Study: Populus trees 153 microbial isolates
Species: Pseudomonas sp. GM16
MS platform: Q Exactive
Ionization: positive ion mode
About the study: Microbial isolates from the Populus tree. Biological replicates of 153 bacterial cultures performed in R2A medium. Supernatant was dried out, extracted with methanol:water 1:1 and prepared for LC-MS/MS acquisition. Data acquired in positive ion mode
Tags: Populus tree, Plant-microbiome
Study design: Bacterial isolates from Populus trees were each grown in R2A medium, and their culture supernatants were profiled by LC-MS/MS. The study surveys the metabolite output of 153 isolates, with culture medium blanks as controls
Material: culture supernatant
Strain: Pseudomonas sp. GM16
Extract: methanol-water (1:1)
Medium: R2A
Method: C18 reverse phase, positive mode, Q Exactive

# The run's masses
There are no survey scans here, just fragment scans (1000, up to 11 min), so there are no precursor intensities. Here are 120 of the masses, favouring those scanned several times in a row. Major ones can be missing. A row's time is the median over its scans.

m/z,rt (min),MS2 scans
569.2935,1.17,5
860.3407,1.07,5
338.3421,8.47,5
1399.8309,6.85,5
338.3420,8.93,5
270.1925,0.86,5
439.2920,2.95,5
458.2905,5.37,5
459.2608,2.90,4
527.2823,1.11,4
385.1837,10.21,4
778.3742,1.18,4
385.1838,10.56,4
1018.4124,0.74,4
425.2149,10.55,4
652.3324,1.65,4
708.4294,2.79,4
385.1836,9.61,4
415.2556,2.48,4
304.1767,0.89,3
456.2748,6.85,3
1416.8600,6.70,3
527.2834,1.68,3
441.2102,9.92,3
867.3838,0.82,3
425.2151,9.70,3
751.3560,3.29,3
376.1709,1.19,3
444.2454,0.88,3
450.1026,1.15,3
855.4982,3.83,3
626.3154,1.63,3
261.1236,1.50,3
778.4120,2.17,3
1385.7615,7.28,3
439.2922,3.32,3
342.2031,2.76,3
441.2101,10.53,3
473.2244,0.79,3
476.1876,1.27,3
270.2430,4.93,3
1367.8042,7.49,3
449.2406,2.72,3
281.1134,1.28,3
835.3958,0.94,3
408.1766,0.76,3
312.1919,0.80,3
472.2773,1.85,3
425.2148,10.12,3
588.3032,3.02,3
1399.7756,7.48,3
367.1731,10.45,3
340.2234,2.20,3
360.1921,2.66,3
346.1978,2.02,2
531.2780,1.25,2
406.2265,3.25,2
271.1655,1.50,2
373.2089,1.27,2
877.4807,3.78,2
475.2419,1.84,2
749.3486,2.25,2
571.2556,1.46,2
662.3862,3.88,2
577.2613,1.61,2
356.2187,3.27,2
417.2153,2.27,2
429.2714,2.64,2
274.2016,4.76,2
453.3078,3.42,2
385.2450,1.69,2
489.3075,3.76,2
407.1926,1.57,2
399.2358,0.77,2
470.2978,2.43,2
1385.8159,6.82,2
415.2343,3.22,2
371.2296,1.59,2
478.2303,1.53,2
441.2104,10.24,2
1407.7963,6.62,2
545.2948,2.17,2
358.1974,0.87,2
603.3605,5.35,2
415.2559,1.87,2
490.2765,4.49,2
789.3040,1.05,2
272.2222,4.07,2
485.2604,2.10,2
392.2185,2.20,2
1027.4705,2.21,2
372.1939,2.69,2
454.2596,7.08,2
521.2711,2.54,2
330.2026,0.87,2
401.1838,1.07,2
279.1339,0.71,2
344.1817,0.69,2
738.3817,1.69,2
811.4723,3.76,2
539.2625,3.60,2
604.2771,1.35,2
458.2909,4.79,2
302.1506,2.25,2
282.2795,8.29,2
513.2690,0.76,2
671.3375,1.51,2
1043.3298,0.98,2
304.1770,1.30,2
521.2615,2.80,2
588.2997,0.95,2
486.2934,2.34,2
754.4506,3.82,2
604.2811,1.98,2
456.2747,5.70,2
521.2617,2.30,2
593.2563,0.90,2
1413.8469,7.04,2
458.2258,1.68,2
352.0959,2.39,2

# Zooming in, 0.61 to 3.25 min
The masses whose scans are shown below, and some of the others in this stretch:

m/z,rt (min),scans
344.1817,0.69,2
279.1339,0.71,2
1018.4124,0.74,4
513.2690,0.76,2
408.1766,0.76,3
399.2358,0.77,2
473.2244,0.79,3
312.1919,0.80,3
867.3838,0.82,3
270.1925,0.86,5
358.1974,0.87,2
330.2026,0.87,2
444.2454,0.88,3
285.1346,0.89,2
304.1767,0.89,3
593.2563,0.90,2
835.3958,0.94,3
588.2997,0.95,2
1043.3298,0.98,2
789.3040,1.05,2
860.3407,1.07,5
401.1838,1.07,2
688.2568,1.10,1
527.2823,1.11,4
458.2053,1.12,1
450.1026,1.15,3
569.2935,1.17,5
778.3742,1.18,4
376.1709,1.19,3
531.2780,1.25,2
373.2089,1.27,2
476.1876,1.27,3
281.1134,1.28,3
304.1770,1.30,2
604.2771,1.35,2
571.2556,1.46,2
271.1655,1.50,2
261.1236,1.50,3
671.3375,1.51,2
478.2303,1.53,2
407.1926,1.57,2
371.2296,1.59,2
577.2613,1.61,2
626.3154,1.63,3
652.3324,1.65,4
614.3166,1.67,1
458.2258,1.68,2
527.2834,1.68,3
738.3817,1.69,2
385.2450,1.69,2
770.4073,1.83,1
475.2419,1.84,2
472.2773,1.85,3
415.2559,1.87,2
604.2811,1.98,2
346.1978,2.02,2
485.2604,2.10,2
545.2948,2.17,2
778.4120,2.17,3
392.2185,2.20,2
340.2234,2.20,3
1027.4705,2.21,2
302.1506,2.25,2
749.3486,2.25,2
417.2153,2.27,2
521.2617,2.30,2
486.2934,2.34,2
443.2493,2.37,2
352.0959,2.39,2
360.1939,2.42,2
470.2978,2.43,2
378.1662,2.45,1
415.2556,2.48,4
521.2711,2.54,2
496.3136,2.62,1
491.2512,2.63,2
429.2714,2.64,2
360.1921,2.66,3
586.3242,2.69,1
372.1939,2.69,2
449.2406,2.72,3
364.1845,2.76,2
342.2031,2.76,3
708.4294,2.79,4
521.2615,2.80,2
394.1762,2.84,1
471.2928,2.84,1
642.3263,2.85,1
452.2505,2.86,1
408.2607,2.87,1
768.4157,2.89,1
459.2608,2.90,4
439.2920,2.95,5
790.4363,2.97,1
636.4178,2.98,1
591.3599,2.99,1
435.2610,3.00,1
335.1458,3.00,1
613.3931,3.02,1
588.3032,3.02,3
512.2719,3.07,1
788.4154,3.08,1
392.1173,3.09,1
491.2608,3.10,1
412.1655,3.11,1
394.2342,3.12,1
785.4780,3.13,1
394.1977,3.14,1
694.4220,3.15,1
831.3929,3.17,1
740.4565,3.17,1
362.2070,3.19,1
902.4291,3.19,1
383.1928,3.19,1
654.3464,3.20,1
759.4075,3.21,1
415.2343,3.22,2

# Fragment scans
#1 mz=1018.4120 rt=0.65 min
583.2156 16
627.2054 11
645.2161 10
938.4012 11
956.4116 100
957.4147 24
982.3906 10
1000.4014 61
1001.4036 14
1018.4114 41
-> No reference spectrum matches. No confident formula. Neutral losses: H2O to 1000.4014, 2 H2O to 982.3906.

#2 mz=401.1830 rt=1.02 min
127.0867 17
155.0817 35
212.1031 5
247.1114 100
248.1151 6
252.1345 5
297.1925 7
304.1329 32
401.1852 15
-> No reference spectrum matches. Ranked ion formulas (unconfirmed): C20H25N4O5+ 0.08. Small ions: 155.0817 C7H11N2O2+, 127.0867 C6H11N2O+.

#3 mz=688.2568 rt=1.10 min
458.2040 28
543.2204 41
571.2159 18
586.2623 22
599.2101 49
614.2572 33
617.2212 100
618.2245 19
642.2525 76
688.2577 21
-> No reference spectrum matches. No confident formula. Neutral losses: CH2O2 to 642.2525, C2H2O3 to 614.2572.

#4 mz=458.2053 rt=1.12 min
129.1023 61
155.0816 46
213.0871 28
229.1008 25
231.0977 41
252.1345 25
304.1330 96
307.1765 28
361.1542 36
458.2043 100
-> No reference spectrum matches. No confident formula. Small ions: 155.0816 C7H11N2O2+, 129.1023 C6H13N2O+.

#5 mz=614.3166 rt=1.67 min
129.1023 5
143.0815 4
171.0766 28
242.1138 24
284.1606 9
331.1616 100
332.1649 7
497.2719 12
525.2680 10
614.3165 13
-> Tentative composition C26H44N7O10+. This ion alone may not settle the call.
Annotated peaks:
  129.1023 C6H13N2O+
  143.0815 C6H11N2O2+
  171.0766 C7H11N2O3+
  242.1138 C10H16N3O4+
  284.1606 C13H22N3O4+
  497.2719 C22H37N6O7+
  525.2680 C23H37N6O8+ (loss of C3H7NO2)
  614.3165 C26H44N7O10+ (precursor)

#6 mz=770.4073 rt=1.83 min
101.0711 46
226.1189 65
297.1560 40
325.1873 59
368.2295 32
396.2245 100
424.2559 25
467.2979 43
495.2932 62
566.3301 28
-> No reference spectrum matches. No confident formula. Small ions: 101.0711 C4H9N2O+.

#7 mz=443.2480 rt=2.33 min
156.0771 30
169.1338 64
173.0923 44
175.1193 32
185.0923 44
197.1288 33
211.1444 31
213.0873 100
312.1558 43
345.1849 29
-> Tentative composition C20H35N4O7+. This scan alone may not settle the call.
Annotated peaks:
  156.0771 C6H10N3O2+
  169.1338 C9H17N2O+
  173.0923 C7H13N2O3+
  175.1193 C6H15N4O2+
  185.0923 C8H13N2O3+
  197.1288 C10H17N2O2+
  211.1444 C11H19N2O2+
  213.0873 C9H13N2O4+
  312.1558 C14H22N3O5+

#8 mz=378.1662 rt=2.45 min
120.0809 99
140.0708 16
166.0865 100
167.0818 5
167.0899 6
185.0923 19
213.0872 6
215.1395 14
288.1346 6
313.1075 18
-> Ion C18H24N3O6+, likely [M+H]+ of C18H23N3O6; structure open.
Annotated peaks:
  120.0809 C8H10N+
  140.0708 C7H10NO2+
  166.0865 C9H12NO2+
  167.0818 C8H11N2O2+
  185.0923 C8H13N2O3+
  213.0872 C9H13N2O4+
  215.1395 C10H19N2O3+
  288.1346 C15H18N3O3+ (loss of C3H6O3)

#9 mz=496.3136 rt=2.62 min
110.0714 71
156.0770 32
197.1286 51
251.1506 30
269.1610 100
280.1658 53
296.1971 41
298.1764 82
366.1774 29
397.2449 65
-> Tentative composition C24H42N5O6+. Possibly formed in the source.
Annotated peaks:
  110.0714 C5H8N3+
  156.0770 C6H10N3O2+
  197.1286 C10H17N2O2+
  251.1506 C12H19N4O2+
  269.1610 C12H21N4O3+
  280.1658 C14H22N3O3+
  296.1971 C15H26N3O3+
  298.1764 C14H24N3O4+
  366.1774 C16H24N5O5+
  397.2449 C19H33N4O5+ (loss of C5H9NO)

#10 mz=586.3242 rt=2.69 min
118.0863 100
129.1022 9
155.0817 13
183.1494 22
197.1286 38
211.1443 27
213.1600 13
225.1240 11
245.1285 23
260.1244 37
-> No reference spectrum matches. Ranked ion formulas (unconfirmed): C30H44N5O7+ 0.24. Small ions: 155.0817 C7H11N2O2+, 129.1022 C6H13N2O+, 118.0863 C5H12NO2+.

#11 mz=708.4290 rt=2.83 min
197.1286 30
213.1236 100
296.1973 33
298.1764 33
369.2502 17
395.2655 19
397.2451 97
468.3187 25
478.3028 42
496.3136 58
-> [M+H]+ of C34H57N7O9; probably CC(C)C(NC(=O)C(NC(=O)C1CCCN1C(=O)C(N)C(C)O)C(C)C)C(=O)NC(C(=O)N1CCCC1C(=O)N1CCCC1C(=O)O)C(C)C or a near isomer. Likely class: Polypeptides.
Annotated peaks:
  197.1286 C10H17N2O2+
  213.1236 C10H17N2O3+
  296.1973 C15H26N3O3+
  298.1764 C14H24N3O4+
  496.3136 C24H42N5O6+

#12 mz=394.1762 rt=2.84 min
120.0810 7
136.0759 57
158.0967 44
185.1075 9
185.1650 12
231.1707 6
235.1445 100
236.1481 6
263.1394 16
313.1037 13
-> Ion C22H24N3O4+, likely [M+H]+ of C22H23N3O4; structure open.
Chance of each structure for C22H23N3O4 [M+H]+:
  CC1NC(C(=O)NC(Cc2ccc(O)cc2)C(=O)O)Cc2c1[nH]c1ccccc21 (in silico) 10%
  something else 90%
Annotated peaks:
  120.0810 C8H10N+
  136.0759 C8H10NO+
  158.0967 C11H12N+
  185.1075 C12H13N2+
  235.1445 C13H19N2O2+
  263.1394 C14H19N2O3+

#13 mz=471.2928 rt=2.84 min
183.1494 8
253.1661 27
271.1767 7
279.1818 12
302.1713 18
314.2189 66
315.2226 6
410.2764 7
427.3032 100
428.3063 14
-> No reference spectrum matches. No confident formula. Neutral losses: CO2 to 427.3032.

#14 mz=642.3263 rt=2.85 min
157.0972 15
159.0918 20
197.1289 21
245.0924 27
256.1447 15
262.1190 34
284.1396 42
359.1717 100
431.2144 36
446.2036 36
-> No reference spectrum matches. No confident formula. Small ions: 159.0918 C10H11N2+, 157.0972 C7H13N2O2+. Possible markers: 159.0918 (tryptophan immonium).

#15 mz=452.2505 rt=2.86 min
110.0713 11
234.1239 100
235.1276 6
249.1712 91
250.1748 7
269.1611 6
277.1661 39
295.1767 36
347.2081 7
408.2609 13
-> Tentative composition C21H34N5O6+.
Annotated peaks:
  110.0713 C5H8N3+
  234.1239 C12H16N3O2+
  249.1712 C13H21N4O+
  269.1611 C12H21N4O3+
  277.1661 C14H21N4O2+
  295.1767 C14H23N4O3+
  347.2081 C18H27N4O3+
  408.2609 C20H34N5O4+ (loss of CO2)

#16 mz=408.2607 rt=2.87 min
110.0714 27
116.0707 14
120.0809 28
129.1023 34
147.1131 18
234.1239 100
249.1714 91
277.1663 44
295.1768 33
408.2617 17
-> Ion C20H34N5O4+, likely [M+H]+ of C20H33N5O4; structure open.
Annotated peaks:
  110.0714 C5H8N3+
  116.0707 C5H10NO2+
  120.0809 C8H10N+
  129.1023 C6H13N2O+
  147.1131 C6H15N2O2+
  234.1239 C12H16N3O2+
  249.1714 C13H21N4O+
  277.1663 C14H21N4O2+
  295.1768 C14H23N4O3+
  408.2617 C20H34N5O4+ (precursor)

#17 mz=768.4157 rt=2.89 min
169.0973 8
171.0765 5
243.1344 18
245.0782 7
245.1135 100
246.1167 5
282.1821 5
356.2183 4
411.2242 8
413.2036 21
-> Tentative composition C35H58N7O12+.
Annotated peaks:
  169.0973 C8H13N2O2+
  171.0765 C7H11N2O3+
  243.1344 C11H19N2O4+
  245.0782 C10H9N6O2+
  245.1135 C10H17N2O5+
  282.1821 C14H24N3O3+

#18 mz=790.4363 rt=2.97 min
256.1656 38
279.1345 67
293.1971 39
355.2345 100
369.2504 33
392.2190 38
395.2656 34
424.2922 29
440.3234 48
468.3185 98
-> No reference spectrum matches. No confident formula.

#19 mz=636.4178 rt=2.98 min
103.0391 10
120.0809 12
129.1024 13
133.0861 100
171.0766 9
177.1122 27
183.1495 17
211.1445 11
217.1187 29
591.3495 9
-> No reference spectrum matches. No confident formula. Small ions: 171.0766 C7H11N2O3+, 133.0861 C6H13O3+, 129.1024 C6H13N2O+, 120.0809 C8H10N+, 103.0391 C4H7O3+. Possible markers: 133.0861 (polyethylene glycol unit).

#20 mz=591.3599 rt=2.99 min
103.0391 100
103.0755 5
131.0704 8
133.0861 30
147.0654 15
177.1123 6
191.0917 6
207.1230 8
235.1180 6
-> [M+H]+ of C26H54O14; a weak lead is HO-PEG13-OH, OCCOCCOCCOCCOCCOCCOCCOCCOCCOCCOCCOCCOCCO or something close to it.
Chance of each structure for C26H54O14 [M+H]+:
  HO-PEG13-OH, OCCOCCOCCOCCOCCOCCOCCOCCOCCOCCOCCOCCOCCO 18%
  something else 82%
Annotated peaks:
  103.0391 C4H7O3+
  103.0755 C5H11O2+
  131.0704 C6H11O3+
  133.0861 C6H13O3+
  147.0654 C6H11O4+
  177.1123 C8H17O4+
  191.0917 C8H15O5+
  207.1230 C9H19O5+
  235.1180 C10H19O6+

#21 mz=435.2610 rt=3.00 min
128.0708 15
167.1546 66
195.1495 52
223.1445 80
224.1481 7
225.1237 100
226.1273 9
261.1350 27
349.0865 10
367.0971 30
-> Ion C22H35N4O5+, likely [M+H]+ of C22H34N4O5; structure open.
Annotated peaks:
  128.0708 C6H10NO2+
  167.1546 C10H19N2+
  195.1495 C11H19N2O+
  223.1445 C12H19N2O2+
  225.1237 C11H17N2O3+
  261.1350 C13H17N4O2+

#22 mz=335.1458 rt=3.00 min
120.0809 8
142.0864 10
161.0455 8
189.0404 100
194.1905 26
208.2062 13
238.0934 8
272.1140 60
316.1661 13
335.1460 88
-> Tentatively Lipoyllysine, NC(CCCCNC(=O)CCCCC1CCSS1)C(=O)O (C14H26N2O3S2, [M+H]+).
Chance of each structure for C14H26N2O3S2 [M+H]+:
  Lipoyllysine, NC(CCCCNC(=O)CCCCC1CCSS1)C(=O)O 70%
  something else 30%
Annotated peaks:
  120.0809 C8H10N+
  142.0864 C7H12NO2+
  161.0455 C7H13S2+
  189.0404 C8H13OS2+
  194.1905 C13H24N+
  238.0934 C9H20NO2S2+ (loss of C5H7NO)
  272.1140 C13H22NOS2+ (loss of CH5NO2)
  335.1460 C14H27N2O3S2+ (precursor)

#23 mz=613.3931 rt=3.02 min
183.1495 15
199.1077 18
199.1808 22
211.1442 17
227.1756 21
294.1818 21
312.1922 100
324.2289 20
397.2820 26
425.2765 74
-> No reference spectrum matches. No confident formula.

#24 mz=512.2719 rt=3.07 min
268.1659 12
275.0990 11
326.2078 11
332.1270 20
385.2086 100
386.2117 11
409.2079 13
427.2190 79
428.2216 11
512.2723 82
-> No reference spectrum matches. No confident formula.

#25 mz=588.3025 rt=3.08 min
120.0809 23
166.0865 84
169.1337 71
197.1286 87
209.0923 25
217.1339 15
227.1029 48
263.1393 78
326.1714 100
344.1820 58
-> [M+H]+ of C29H41N5O8; probably CC(C)C(NC(=O)C1CCCN1)C(=O)NC(CCC(=O)O)C(=O)N1CCCC1C(=O)NC(Cc1ccccc1)C(=O)O or a near isomer.
Annotated peaks:
  120.0809 C8H10N+
  166.0865 C9H12NO2+
  169.1337 C9H17N2O+
  197.1286 C10H17N2O2+
  209.0923 C10H13N2O3+
  217.1339 C13H17N2O+
  227.1029 C10H15N2O4+
  263.1393 C14H19N2O3+
  326.1714 C15H24N3O5+
  344.1820 C15H26N3O6+

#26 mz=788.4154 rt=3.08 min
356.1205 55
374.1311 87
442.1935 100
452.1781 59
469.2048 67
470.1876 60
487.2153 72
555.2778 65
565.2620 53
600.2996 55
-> Ion C33H58N9O13+, likely [M+H]+ of C33H57N9O13; structure open.
Annotated peaks:
  600.2996 C25H42N7O10+

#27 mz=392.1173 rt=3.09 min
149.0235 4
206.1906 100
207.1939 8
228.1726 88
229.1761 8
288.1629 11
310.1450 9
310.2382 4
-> Tentative composition C14H27NNaO6S2+.
Annotated peaks:
  149.0235 C8H5O3+
  206.1906 C14H24N+
  288.1629 C14H26NO3S+
  310.1450 C14H25NNaO3S+ (loss of H2O3S)

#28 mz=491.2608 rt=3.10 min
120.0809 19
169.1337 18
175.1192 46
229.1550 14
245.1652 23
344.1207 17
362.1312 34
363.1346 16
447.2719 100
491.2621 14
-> Ion C23H35N6O6+, likely [M+H]+ of C23H34N6O6; structure open.
Annotated peaks:
  120.0809 C8H10N+
  169.1337 C9H17N2O+
  175.1192 C6H15N4O2+
  229.1550 C11H21N2O3+
  245.1652 C15H21N2O+
  447.2719 C22H35N6O4+ (loss of CO2)
  491.2621 C23H35N6O6+ (precursor)

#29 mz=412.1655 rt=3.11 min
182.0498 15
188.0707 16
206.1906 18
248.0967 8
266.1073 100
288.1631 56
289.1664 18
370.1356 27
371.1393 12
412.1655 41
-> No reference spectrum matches. No confident formula. Neutral losses: C6H10O4 to 266.1073.

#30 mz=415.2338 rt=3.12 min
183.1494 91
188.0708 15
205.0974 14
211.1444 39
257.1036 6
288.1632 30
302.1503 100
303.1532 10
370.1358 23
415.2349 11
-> Ion C22H31N4O4+, likely [M+H]+ of C22H30N4O4; structure open.
Chance of each structure for C22H30N4O4 [M+H]+:
  CC(C)CC(N)C(=O)N1CCCC1C(=O)NC(Cc1c[nH]c2ccccc12)C(=O)O 11%
  CCC(C)C(N)C(=O)N1CCCC1C(=O)NC(Cc1c[nH]c2ccccc12)C(=O)O 6%
  something else 83%
Annotated peaks:
  183.1494 C10H19N2O+
  188.0708 C11H10NO2+
  205.0974 C11H13N2O2+
  211.1444 C11H19N2O2+
  257.1036 C13H13N4O2+
  288.1632 C20H20N2+•
  302.1503 C16H20N3O3+
  415.2349 C22H31N4O4+ (precursor)

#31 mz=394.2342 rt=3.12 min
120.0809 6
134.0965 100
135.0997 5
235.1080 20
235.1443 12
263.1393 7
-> Ion C20H32N3O5+, likely [M+H]+ of C20H31N3O5; structure open.
Annotated peaks:
  120.0809 C8H10N+
  134.0965 C9H12N+
  235.1080 C12H15N2O3+
  235.1443 C13H19N2O2+
  263.1393 C14H19N2O3+

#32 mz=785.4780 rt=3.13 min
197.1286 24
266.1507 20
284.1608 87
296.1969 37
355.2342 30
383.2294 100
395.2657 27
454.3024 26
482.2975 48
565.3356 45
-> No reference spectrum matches. No confident formula.

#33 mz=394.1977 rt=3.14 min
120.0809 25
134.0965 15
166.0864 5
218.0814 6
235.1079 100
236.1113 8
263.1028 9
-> Ion C19H28N3O6+, likely [M+H]+ of C19H27N3O6; structure open.
Chance of each structure for C19H27N3O6 [M+H]+:
  Asp-Phe-Leu, CC(C)CC(NC(=O)C(Cc1ccccc1)NC(=O)C(N)CC(=O)O)C(=O)O 11%
  Asp-Phe-Ile, CCC(C)C(NC(=O)C(Cc1ccccc1)NC(=O)C(N)CC(=O)O)C(=O)O 8%
  something else 81%
Annotated peaks:
  120.0809 C8H10N+
  134.0965 C9H12N+
  166.0864 C9H12NO2+
  218.0814 C12H12NO3+
  235.1079 C12H15N2O3+
  263.1028 C13H15N2O4+

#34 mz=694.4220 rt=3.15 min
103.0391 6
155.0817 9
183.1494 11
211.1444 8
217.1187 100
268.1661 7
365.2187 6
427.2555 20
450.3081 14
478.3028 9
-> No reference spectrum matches. No confident formula. Small ions: 155.0817 C7H11N2O2+, 103.0391 C4H7O3+.

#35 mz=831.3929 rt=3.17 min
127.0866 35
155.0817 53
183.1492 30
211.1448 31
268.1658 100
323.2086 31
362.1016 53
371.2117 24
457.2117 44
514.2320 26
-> Tentative composition C35H59N8O13S+.
Annotated peaks:
  127.0866 C6H11N2O+
  155.0817 C7H11N2O2+
  183.1492 C10H19N2O+
  268.1658 C13H22N3O3+
  323.2086 C16H27N4O3+

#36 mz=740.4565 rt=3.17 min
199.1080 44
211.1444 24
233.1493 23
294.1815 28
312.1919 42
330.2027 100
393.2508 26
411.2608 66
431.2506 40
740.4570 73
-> [M+H]+ of C35H61N7O10; a weak lead is CCC(C)C(NC(=O)C1CCCN1C(=O)C(N)C(C)C)C(=O)NC(C(=O)N1CCCC1C(=O)NC(C(=O)NC(CC(C)C)C(=O)O)C(C)O)C(C)O or something close to it.
Chance of each structure for C35H61N7O10 [M+H]+:
  CCC(C)C(NC(=O)C1CCCN1C(=O)C(N)C(C)C)C(=O)NC(C(=O)N1CCCC1C(=O)NC(C(=O)NC(CC(C)C)C(=O)O)C(C)O)C(C)O 14%
  something else 86%
Annotated peaks:
  199.1080 C9H15N2O3+
  211.1444 C11H19N2O2+
  233.1493 C10H21N2O4+
  294.1815 C15H24N3O3+
  312.1919 C15H26N3O4+
  330.2027 C15H28N3O5+
  393.2508 C20H33N4O4+
  431.2506 C19H35N4O7+
  740.4570 C35H62N7O10+ (precursor)

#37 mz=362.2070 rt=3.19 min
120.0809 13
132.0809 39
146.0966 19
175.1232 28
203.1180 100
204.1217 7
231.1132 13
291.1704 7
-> Ion C19H28N3O4+, likely [M+H]+ of C19H27N3O4; structure open.
Annotated peaks:
  120.0809 C8H10N+
  132.0809 C9H10N+
  146.0966 C10H12N+
  175.1232 C11H15N2+
  203.1180 C12H15N2O+
  231.1132 C13H15N2O2+
  291.1704 C16H23N2O3+ (loss of C3H5NO)

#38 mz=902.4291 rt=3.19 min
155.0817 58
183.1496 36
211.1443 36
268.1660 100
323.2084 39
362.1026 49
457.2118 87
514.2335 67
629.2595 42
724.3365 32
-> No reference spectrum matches. No confident formula. Small ions: 155.0817 C7H11N2O2+.

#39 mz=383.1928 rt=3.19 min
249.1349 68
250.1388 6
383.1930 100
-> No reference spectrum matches. Ranked ion formulas (unconfirmed): C17H27N4O6+ 0.59. The first would be C17H26N4O6 as [M+H]+.

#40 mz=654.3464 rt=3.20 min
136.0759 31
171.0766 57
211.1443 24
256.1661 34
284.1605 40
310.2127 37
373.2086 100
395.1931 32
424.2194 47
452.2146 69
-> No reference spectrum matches. Ranked ion formulas (unconfirmed): C29H48N7O10+ 0.10. Small ions: 171.0766 C7H11N2O3+, 136.0759 C8H10NO+. Possible markers: 136.0759 (tyrosine immonium).

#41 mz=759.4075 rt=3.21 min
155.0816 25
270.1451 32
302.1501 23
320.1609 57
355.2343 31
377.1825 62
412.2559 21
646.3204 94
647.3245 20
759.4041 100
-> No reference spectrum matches. No confident formula. Small ions: 155.0816 C7H11N2O2+.

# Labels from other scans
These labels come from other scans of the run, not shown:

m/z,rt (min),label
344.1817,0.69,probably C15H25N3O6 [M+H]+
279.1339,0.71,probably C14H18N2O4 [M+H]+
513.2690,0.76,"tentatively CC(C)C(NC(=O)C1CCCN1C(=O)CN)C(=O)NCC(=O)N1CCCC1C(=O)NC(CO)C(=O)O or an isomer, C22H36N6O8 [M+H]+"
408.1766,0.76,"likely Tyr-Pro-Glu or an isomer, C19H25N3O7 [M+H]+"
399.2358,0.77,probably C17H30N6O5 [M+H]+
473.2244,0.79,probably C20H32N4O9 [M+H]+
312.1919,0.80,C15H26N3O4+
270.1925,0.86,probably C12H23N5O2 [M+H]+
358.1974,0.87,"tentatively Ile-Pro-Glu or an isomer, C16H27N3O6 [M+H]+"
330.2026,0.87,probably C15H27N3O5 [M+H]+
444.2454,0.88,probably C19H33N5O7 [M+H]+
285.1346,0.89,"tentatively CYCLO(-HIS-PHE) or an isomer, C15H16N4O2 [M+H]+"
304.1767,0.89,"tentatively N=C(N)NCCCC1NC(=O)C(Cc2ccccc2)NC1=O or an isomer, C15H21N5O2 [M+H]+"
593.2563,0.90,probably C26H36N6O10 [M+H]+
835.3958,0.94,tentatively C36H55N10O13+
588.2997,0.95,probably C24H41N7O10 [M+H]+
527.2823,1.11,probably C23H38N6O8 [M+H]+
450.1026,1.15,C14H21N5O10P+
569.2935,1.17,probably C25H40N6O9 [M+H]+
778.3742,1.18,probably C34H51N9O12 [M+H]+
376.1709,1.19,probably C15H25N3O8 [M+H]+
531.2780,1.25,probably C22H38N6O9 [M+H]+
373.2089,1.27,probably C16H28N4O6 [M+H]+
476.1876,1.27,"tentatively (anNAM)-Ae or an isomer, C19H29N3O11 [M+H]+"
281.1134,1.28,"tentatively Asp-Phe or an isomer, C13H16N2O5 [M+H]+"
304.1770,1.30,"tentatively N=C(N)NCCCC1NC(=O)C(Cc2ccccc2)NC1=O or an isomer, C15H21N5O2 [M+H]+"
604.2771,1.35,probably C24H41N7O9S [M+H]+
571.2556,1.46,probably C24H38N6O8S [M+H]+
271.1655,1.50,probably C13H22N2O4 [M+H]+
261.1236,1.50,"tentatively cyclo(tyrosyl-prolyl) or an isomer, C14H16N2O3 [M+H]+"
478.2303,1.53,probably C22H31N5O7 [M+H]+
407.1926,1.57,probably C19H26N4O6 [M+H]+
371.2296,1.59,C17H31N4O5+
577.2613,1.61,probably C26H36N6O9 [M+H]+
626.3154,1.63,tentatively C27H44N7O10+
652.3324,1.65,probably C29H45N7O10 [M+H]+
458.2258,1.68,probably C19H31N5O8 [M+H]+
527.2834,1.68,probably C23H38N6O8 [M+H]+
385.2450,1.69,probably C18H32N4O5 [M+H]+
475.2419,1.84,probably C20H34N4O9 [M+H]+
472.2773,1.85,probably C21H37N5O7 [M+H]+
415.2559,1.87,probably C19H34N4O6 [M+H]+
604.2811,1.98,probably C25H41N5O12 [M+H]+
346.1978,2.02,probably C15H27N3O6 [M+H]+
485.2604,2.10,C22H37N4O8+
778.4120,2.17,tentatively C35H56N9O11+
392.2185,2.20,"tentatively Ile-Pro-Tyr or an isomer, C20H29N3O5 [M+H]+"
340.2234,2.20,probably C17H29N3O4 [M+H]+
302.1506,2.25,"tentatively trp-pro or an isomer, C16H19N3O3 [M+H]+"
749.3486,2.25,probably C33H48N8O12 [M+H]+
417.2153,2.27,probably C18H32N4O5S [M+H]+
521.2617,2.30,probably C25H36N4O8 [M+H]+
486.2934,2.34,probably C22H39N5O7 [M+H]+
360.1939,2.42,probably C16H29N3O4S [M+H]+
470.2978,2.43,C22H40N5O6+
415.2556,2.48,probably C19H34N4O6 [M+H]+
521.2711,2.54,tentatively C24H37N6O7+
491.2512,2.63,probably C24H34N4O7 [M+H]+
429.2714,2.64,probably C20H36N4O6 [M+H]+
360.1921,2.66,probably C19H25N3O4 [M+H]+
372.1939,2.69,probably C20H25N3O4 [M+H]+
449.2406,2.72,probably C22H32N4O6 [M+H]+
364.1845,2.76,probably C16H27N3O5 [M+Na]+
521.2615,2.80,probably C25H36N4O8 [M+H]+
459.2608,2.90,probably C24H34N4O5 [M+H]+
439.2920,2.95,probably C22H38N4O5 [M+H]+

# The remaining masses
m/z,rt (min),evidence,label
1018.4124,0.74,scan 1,unassigned
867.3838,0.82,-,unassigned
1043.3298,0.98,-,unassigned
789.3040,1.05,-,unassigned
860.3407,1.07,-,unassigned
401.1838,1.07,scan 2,unassigned
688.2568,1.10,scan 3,unassigned
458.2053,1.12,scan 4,unassigned
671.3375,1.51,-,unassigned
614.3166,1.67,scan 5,tentatively C26H44N7O10+
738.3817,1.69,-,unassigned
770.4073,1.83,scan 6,unassigned
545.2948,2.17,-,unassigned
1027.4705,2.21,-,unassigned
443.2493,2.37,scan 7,tentatively C20H35N4O7+
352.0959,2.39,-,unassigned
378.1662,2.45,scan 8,probably C18H23N3O6 [M+H]+
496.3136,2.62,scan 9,tentatively C24H42N5O6+
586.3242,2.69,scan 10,unassigned
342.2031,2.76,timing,probably [M+H]+ of the molecule that gives 364.1845 (C16H27N3O5)
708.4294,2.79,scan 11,"likely CC(C)C(NC(=O)C(NC(=O)C1CCCN1C(=O)C(N)C(C)O)C(C)C)C(=O)NC(C(=O)N1CCCC1C(=O)N1CCCC1C(=O)O)C(C)C or an isomer, C34H57N7O9 [M+H]+"
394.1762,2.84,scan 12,probably C22H23N3O4 [M+H]+
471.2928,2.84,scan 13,unassigned
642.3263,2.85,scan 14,unassigned
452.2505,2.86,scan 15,tentatively C21H34N5O6+
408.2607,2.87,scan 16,probably C20H33N5O4 [M+H]+
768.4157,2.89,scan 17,tentatively C35H58N7O12+
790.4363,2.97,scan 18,unassigned
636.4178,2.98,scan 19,unassigned
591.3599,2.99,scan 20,"tentatively HO-PEG13-OH or an isomer, C26H54O14 [M+H]+, usually a lab contaminant"
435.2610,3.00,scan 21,probably C22H34N4O5 [M+H]+
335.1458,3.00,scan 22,"tentatively Lipoyllysine, C14H26N2O3S2 [M+H]+"
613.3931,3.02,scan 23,unassigned
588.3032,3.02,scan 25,"likely CC(C)C(NC(=O)C1CCCN1)C(=O)NC(CCC(=O)O)C(=O)N1CCCC1C(=O)NC(Cc1ccccc1)C(=O)O or an isomer, C29H41N5O8 [M+H]+"
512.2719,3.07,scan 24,unassigned
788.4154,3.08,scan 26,probably C33H57N9O13 [M+H]+
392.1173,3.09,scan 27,tentatively C14H27NNaO6S2+
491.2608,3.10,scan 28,probably C23H34N6O6 [M+H]+
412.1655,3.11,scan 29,unassigned
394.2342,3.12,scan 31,probably C20H31N3O5 [M+H]+
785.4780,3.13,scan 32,unassigned
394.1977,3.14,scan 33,probably C19H27N3O6 [M+H]+
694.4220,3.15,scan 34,unassigned
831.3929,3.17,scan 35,tentatively C35H59N8O13S+
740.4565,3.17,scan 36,"tentatively CCC(C)C(NC(=O)C1CCCN1C(=O)C(N)C(C)C)C(=O)NC(C(=O)N1CCCC1C(=O)NC(C(=O)NC(CC(C)C)C(=O)O)C(C)O)C(C)O or an isomer, C35H61N7O10 [M+H]+"
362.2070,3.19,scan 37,probably C19H27N3O4 [M+H]+
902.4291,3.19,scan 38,unassigned
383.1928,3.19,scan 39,unassigned
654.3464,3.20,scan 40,unassigned
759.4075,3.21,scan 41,unassigned
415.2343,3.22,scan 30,probably C22H30N4O4 [M+H]+

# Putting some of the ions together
- At 2.76 min, 2 masses probably come from one molecule, C16H27N3O5: 364.1845 [M+Na]+ and 342.2031 [M+H]+.